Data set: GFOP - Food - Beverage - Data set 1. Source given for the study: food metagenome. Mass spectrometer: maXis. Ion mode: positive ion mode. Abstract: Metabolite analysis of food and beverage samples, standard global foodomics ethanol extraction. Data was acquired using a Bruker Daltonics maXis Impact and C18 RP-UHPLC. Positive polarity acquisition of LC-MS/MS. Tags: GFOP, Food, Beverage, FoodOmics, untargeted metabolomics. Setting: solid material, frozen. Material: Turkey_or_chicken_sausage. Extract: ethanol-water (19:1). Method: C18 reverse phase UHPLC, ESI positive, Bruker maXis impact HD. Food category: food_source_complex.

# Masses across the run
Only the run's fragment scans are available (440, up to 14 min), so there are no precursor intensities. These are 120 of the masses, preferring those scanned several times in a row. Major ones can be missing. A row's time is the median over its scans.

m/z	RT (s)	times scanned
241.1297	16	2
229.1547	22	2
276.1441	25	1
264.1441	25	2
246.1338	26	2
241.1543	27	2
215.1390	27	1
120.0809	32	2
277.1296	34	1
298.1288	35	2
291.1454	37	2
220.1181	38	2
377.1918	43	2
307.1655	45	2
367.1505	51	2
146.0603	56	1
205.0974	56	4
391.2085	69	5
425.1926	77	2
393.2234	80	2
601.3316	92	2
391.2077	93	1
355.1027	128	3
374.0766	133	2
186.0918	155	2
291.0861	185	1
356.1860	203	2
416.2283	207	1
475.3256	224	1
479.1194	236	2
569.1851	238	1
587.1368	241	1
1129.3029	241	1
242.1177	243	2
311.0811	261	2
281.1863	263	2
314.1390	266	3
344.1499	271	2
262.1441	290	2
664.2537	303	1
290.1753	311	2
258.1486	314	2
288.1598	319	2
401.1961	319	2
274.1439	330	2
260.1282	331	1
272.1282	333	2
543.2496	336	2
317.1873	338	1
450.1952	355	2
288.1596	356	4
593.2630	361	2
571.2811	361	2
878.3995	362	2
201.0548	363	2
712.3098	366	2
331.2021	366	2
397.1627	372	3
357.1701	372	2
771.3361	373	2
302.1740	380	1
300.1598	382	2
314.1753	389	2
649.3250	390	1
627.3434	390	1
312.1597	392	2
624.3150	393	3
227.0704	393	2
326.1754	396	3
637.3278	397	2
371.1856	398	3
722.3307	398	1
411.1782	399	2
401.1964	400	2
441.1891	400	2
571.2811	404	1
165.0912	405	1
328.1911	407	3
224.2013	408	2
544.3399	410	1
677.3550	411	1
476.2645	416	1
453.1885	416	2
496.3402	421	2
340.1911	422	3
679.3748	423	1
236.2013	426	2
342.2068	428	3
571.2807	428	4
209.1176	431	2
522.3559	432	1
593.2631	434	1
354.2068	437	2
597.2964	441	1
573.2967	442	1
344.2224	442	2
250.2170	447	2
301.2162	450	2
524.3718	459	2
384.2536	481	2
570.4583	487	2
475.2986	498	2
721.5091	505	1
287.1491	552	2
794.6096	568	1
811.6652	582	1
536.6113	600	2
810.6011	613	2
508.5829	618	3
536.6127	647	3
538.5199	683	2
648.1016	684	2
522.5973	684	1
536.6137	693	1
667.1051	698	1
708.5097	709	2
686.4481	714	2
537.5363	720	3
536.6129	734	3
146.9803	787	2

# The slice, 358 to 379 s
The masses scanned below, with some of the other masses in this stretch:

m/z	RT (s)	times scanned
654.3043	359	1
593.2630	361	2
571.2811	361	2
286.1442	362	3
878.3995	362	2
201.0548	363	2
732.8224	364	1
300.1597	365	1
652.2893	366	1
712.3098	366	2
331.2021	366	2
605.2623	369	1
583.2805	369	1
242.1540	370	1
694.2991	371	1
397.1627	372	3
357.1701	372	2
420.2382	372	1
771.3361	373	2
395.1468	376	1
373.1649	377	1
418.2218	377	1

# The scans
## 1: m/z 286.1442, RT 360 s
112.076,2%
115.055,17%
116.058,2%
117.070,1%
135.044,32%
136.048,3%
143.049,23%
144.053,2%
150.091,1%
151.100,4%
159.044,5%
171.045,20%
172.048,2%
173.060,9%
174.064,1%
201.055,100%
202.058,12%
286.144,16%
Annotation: [M+H]+ of Piperine (C17H19NO3); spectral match. O=C(C=CC=Cc1ccc2c(c1)OCO2)N1CCCCC1. Class: Alkaloids and derivatives.
Peak assignments: 286.144: precursor | 201.055: C12H9O3+ (loss of C5H11N) | 173.060: C11H9O2+ (loss of C6H11NO) | 171.045: C11H7O2+ (loss of C6H13NO) | 159.044: C10H7O2+ (loss of C7H13NO) | 150.091: C9H12NO+ (loss of C8H8O2) | 143.049: C10H7O+ (loss of C7H13NO2) | 135.044: C8H7O2+ (loss of C9H13NO) | 117.070: C9H9+ (loss of C8H11NO3) | 115.055: C9H7+ (loss of C8H13NO3) | 112.076: C6H10NO+ (loss of C11H10O2)

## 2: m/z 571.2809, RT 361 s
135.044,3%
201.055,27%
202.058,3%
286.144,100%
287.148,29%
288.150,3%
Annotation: Ion formula C34H39N2O6+; adduct and structure open. (p = 1.00). Likely class: Benzodioxoles.
Peak assignments: 286.144: C17H20NO3+ | 201.055: C12H9O3+

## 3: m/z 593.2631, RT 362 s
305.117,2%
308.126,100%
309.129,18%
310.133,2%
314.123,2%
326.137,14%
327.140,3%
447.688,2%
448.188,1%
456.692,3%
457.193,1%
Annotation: Ion formula C34H38N2NaO6+; adduct and structure open. (p = 0.96).
Peak assignments: 326.137: C17H21NNaO4+ | 308.126: C17H19NNaO3+

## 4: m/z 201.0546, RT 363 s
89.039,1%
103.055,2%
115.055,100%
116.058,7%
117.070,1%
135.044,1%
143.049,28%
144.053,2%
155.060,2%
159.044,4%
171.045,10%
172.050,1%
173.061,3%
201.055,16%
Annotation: Ion formula C12H9O3+; adduct and structure open. (p = 1.00). Likely class: Benzodioxoles.
Peak assignments: 201.055: precursor | 171.045: C11H7O2+ (loss of CH2O) | 143.049: C10H7O+ (loss of C2H2O2) | 115.055: C9H7+ (loss of C3H2O3)

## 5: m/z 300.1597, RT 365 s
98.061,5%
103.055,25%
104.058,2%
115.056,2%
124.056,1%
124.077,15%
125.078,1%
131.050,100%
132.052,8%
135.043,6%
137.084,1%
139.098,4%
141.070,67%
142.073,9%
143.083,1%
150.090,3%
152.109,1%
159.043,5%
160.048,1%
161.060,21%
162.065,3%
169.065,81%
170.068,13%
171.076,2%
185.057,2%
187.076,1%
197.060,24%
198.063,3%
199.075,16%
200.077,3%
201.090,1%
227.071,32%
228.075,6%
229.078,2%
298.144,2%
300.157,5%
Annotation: C18H22NO3+; most likely C18H21NO3 as [M+H]+. No structure assigned. (p = 0.99). Likely class: Benzodioxoles.
Chance of each structure for C18H21NO3 [M+H]+: CC(C)CNC(=O)C=CC=CC=Cc1ccc2c(c1)OCO2 (in silico) 19% | other 81%
Peak assignments: 300.157: precursor | 227.071: C14H11O3+ (loss of C4H11N) | 199.075: C13H11O2+ (loss of C5H11NO) | 197.060: C13H9O2+ (loss of C5H13NO) | 169.065: C12H9O+ (loss of C6H13NO2) | 161.060: C10H9O2+ (loss of C8H13NO) | 141.070: C11H9+ (loss of C7H13NO3) | 131.050: C9H7O+ (loss of C9H15NO2) | 124.077: C7H10NO+ (loss of C11H12O2) | 103.055: C8H7+ (loss of C10H15NO3)

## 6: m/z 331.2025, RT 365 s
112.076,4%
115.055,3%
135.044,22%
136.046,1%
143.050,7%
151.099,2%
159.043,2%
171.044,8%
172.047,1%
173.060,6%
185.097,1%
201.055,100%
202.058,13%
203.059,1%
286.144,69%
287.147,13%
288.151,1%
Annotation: C19H27N2O3+; most likely C19H26N2O3 as [M+H]+. No structure assigned. (p = 0.99). Likely class: Benzodioxoles.
Peak assignments: 286.144: C17H20NO3+ (loss of C2H7N) | 201.055: C12H9O3+ (loss of C7H18N2) | 173.060: C11H9O2+ (loss of C8H18N2O) | 171.044: C11H7O2+ (loss of C8H20N2O) | 143.050: C10H7O+ (loss of C9H20N2O2) | 135.044: C8H7O2+ (loss of C11H20N2O) | 112.076: C6H10NO+

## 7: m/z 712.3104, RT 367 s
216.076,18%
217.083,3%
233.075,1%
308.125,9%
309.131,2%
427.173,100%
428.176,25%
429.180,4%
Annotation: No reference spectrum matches. Ranked ion formulas (unconfirmed): C39H47NNaO10+, score 0.43.

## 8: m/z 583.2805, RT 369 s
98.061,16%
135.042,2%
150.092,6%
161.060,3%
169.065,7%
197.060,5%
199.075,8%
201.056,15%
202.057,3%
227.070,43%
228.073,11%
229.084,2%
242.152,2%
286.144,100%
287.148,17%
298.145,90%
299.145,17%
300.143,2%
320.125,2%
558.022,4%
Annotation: C35H39N2O6+; most likely C35H38N2O6 as [M+H]+. No structure assigned. (p = 0.94).
Chance of each structure for C35H38N2O6 [M+H]+: O=C(C=CC1C(c2ccc3c(c2)OCO3)C(C=CC=CC(=O)N2CCCC2)C1c1ccc2c(c1)OCO2)N1CCCCC1 (in silico) 19% | other 81%
Peak assignments: 298.145: C18H20NO3+ | 286.144: C17H20NO3+ | 227.070: C14H11O3+ | 199.075: C13H11O2+ | 197.060: C13H9O2+ | 169.065: C12H9O+ | 150.092: C9H12NO+ | 98.061: C5H8NO+

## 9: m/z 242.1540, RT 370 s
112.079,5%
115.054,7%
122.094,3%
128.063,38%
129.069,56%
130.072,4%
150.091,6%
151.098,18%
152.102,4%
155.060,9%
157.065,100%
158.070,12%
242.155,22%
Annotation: Ion formula C16H20NO+; adduct and structure open. (p = 0.95). Likely class: Piperidines. This scan alone may not settle the call.
Peak assignments: 242.155: precursor | 157.065: C11H9O+ (loss of C5H11N) | 129.069: C10H9+ (loss of C6H11NO) | 115.054: C9H7+ (loss of C7H13NO)

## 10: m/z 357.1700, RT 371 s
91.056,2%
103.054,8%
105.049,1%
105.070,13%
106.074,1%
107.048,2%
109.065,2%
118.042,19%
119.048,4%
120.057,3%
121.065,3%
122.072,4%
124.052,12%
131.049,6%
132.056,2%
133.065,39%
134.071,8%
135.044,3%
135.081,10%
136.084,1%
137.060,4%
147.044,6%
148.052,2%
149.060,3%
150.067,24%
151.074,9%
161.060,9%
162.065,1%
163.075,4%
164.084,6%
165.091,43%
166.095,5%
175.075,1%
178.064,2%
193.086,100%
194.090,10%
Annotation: [M+H-H2O]+, C21H26O6, c1cc(O)c(OC)cc1C(O)C(C)Oc1c(OC)cc(CC=C)cc1OC, 4-[2-(2,6-dimethoxy-4-prop-2-enylphenoxy)-1-hydroxypropyl]-2-methoxyphenol [level 2].
Peak assignments: 193.086: C11H13O3+ (loss of C10H12O2) | 175.075: C11H11O2+ (loss of C10H14O3) | 165.091: C10H13O2+ (loss of C11H12O3) | 163.075: C10H11O2+ (loss of C11H14O3) | 161.060: C10H9O2+ (loss of C11H16O3) | 150.067: C9H10O2+• | 149.060: C9H9O2+ | 147.044: C9H7O2+ | 137.060: C8H9O2+ | 135.081: C9H11O+ | 135.044: C8H7O2+ | 133.065: C9H9O+ | 131.049: C9H7O+ | 124.052: C7H8O2+• | 121.065: C8H9O+ | 118.042: C8H6O+• | 109.065: C7H9O+ | 107.048: C7H7O+ hydroxybenzyl | 105.070: C8H9+ | 103.054: C8H7+

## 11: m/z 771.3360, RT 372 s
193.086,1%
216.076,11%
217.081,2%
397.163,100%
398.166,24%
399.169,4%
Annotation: Appears at about the same time as scan 10, and the two masses fit one molecule, C21H26O6, as [M+H-H2O]+ there and [2M+Na]+ here. The ion is then C42H52NaO12+.
Peak assignments: 397.163: C21H26NaO6+ | 216.076: C11H13NaO3+•

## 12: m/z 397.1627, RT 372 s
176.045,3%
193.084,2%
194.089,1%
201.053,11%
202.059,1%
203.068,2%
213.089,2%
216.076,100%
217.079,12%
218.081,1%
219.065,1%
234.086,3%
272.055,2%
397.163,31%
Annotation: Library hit: 4-[2-(2,6-dimethoxy-4-prop-2-enylphenoxy)-1-hydroxypropyl]-2-methoxyphenol; C21H26O6; [M+Na]+; C=CCc1cc(OC)c(OC(C)C(O)c2ccc(O)c(OC)c2)c(OC)c1. Stereochemistry is not determined.
Peak assignments: 397.163: precursor | 216.076: C11H13NaO3+• | 213.089: C12H14NaO2+ (loss of C9H12O4) | 203.068: C10H12NaO3+ (loss of C11H14O3) | 201.053: C10H10NaO3+ (loss of C11H16O3)

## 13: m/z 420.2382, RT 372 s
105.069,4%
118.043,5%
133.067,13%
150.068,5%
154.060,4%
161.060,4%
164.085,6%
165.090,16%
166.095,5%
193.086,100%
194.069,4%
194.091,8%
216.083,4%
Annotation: Ion formula C23H34NO6+; adduct and structure open. (p = 0.92).
Chance of each structure for C23H30O6 [M+NH4]+: C=CCc1cc(OC)c(OC(C)C(OCC)c2ccc(O)c(OC)c2)c(OC)c1 29% | C=CCc1cc(OC)c(OC(C)C(OC)c2ccc(OC)c(OC)c2)c(OC)c1 (in silico) 6% | other 65%
Peak assignments: 193.086: C11H13O3+

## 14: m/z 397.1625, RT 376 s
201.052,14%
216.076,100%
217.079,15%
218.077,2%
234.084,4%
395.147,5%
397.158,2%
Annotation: [M+Na]+ of C21H26O6, probably C=CCc1cc(OC)c(OC(C)C(O)c2ccc(O)c(OC)c2)c(OC)c1. (p = 0.78).
Chance of each structure for C21H26O6 [M+Na]+: C=CCc1cc(OC)c(OC(C)C(O)c2ccc(O)c(OC)c2)c(OC)c1 78% | other 22%
Peak assignments: 397.158: precursor | 216.076: C11H13NaO3+• | 201.052: C10H10NaO3+ (loss of C11H16O3)

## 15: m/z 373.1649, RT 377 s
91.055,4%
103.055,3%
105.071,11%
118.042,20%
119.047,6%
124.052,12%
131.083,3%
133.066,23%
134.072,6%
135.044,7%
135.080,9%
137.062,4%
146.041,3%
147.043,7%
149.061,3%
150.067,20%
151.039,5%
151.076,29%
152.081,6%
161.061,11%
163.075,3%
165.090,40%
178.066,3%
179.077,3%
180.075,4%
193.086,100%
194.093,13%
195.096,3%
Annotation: Ion formula C21H25O6+; adduct and structure open. (p = 0.99).
Peak assignments: 193.086: C11H13O3+ (loss of C10H12O3) | 151.076: C9H11O2+ | 151.039: C8H7O3+ | 147.043: C9H7O2+ | 135.080: C9H11O+ | 135.044: C8H7O2+ | 133.066: C9H9O+ | 124.052: C7H8O2+• | 118.042: C8H6O+• | 105.071: C8H9+ | 91.055: C7H7+

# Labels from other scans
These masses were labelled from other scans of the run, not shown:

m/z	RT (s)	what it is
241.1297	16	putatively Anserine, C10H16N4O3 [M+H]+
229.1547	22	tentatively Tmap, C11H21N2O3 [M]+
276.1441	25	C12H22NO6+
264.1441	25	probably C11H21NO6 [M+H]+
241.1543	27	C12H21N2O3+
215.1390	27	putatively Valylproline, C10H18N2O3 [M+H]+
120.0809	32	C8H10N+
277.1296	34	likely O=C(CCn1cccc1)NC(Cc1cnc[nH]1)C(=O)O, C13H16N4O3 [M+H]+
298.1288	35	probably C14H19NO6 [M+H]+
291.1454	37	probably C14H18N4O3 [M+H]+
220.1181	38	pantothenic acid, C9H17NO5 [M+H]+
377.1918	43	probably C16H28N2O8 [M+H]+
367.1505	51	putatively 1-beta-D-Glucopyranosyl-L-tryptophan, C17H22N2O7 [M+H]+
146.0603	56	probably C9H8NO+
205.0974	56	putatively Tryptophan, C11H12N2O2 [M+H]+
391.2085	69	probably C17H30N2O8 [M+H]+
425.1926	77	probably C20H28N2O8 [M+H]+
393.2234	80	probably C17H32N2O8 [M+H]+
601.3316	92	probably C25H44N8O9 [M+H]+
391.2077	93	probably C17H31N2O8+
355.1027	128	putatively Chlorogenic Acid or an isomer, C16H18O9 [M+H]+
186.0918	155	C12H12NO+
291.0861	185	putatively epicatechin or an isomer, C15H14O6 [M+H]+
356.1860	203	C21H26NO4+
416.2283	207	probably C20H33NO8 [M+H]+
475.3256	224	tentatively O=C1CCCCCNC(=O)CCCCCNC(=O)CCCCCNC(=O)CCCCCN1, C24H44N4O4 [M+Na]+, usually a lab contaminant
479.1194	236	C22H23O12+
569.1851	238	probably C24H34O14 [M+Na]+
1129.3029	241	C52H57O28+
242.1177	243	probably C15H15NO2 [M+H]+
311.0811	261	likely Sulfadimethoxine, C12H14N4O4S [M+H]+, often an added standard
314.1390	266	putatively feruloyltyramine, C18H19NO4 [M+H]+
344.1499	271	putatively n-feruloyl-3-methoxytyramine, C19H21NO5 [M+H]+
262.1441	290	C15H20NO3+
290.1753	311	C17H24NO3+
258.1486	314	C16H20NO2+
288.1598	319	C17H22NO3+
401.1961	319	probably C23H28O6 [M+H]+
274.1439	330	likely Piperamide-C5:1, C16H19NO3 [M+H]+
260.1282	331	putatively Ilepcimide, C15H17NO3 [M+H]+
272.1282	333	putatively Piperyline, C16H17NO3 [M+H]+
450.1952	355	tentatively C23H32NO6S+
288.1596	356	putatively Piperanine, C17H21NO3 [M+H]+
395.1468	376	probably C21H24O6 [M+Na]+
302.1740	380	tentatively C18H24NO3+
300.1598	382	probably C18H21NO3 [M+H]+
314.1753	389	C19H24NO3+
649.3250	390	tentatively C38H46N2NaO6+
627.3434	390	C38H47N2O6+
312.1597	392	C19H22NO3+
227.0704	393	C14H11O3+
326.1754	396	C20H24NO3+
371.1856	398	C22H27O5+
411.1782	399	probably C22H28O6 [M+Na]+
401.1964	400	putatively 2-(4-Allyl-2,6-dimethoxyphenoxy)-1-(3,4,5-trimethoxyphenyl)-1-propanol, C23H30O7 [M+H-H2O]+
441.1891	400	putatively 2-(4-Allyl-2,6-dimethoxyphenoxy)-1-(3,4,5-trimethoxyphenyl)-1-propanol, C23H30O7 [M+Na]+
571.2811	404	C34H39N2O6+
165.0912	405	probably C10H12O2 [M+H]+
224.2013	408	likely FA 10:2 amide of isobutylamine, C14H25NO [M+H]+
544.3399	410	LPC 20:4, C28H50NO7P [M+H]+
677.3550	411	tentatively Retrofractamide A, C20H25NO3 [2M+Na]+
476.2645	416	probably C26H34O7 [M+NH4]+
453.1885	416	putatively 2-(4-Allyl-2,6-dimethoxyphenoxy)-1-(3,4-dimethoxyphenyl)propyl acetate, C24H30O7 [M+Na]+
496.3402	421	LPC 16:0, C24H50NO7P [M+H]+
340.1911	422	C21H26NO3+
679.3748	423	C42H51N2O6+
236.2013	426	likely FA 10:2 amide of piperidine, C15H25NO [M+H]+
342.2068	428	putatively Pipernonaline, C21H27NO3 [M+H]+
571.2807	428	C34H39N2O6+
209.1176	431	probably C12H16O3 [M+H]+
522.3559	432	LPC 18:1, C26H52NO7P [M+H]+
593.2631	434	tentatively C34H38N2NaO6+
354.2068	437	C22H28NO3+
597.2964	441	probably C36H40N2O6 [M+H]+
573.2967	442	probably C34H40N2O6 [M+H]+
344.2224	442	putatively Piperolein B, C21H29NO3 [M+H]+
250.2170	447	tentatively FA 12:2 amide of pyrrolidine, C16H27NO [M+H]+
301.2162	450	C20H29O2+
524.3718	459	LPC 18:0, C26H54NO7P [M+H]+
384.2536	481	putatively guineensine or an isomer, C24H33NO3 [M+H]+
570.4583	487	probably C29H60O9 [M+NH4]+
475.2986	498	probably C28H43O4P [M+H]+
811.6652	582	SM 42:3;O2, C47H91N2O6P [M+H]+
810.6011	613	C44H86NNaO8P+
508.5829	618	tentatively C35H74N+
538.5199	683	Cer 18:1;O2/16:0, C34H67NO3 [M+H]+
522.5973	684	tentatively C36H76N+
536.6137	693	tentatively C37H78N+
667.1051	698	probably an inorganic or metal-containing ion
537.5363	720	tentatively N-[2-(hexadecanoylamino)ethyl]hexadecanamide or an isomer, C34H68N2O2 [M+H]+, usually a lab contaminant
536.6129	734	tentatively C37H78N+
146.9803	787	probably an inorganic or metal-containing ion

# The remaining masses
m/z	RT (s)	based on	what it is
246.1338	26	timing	probably [M+H-H2O]+ of the molecule that gives 264.1441 (C11H21NO6)
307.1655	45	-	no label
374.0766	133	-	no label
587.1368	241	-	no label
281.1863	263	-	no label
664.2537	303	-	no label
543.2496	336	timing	probably [2M+H]+ of the molecule that gives 272.1282 (putatively Piperyline)
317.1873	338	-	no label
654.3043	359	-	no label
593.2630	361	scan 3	C34H38N2NaO6+
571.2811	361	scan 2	C34H39N2O6+
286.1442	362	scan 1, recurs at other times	putatively Piperine, C17H19NO3 [M+H]+ (perhaps background, or a peak's tail)
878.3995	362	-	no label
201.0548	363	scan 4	C12H9O3+
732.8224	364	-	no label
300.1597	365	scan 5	probably C18H21NO3 [M+H]+
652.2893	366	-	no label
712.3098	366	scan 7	no label
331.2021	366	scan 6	probably C19H26N2O3 [M+H]+
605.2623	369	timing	probably [M+Na]+ of the molecule that gives 583.2805 (C35H38N2O6)
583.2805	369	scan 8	probably C35H38N2O6 [M+H]+
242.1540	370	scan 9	probably C16H20NO+
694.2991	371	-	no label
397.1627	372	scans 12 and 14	putatively 4-[2-(2,6-dimethoxy-4-prop-2-enylphenoxy)-1-hydroxypropyl]-2-methoxyphenol, C21H26O6 [M+Na]+
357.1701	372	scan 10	putatively 4-[2-(2,6-dimethoxy-4-prop-2-enylphenoxy)-1-hydroxypropyl]-2-methoxyphenol, C21H26O6 [M+H-H2O]+
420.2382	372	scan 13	C23H34NO6+
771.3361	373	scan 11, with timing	probably [2M+Na]+ of the molecule that gives 397.1627 (C21H26O6)
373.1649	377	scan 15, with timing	probably [M+H]+ of the molecule that gives 395.1468 (C21H24O6)
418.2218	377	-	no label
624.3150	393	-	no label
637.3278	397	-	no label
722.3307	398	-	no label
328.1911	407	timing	probably [M+H]+ of the molecule that gives 677.3550 (tentatively Retrofractamide A)
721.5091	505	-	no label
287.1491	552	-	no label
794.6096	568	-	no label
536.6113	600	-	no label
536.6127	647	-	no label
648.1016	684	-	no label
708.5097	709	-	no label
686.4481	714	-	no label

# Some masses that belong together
- At 25 s, 2 masses probably come from one molecule, C11H21NO6: 264.1441 [M+H]+ and 246.1338 [M+H-H2O]+.
- At 333 s, 2 masses probably come from one molecule, putatively Piperyline (C16H17NO3): 272.1282 [M+H]+ and 543.2496 [2M+H]+.
- At 369 s, 2 masses probably come from one molecule, C35H38N2O6: 583.2805 [M+H]+ and 605.2623 [M+Na]+.
- At 372 s, 2 masses probably come from one molecule, putatively 4-[2-(2,6-dimethoxy-4-prop-2-enylphenoxy)-1-hydroxypropyl]-2-methoxyphenol (C21H26O6): 397.1627 [M+Na]+ and 771.3361 [2M+Na]+.
- At 376 s, 2 masses probably come from one molecule, C21H24O6: 395.1468 [M+Na]+ and 373.1649 [M+H]+.
- At 411 s, 2 masses probably come from one molecule, tentatively Retrofractamide A (C20H25NO3): 677.3550 [2M+Na]+ and 328.1911 [M+H]+.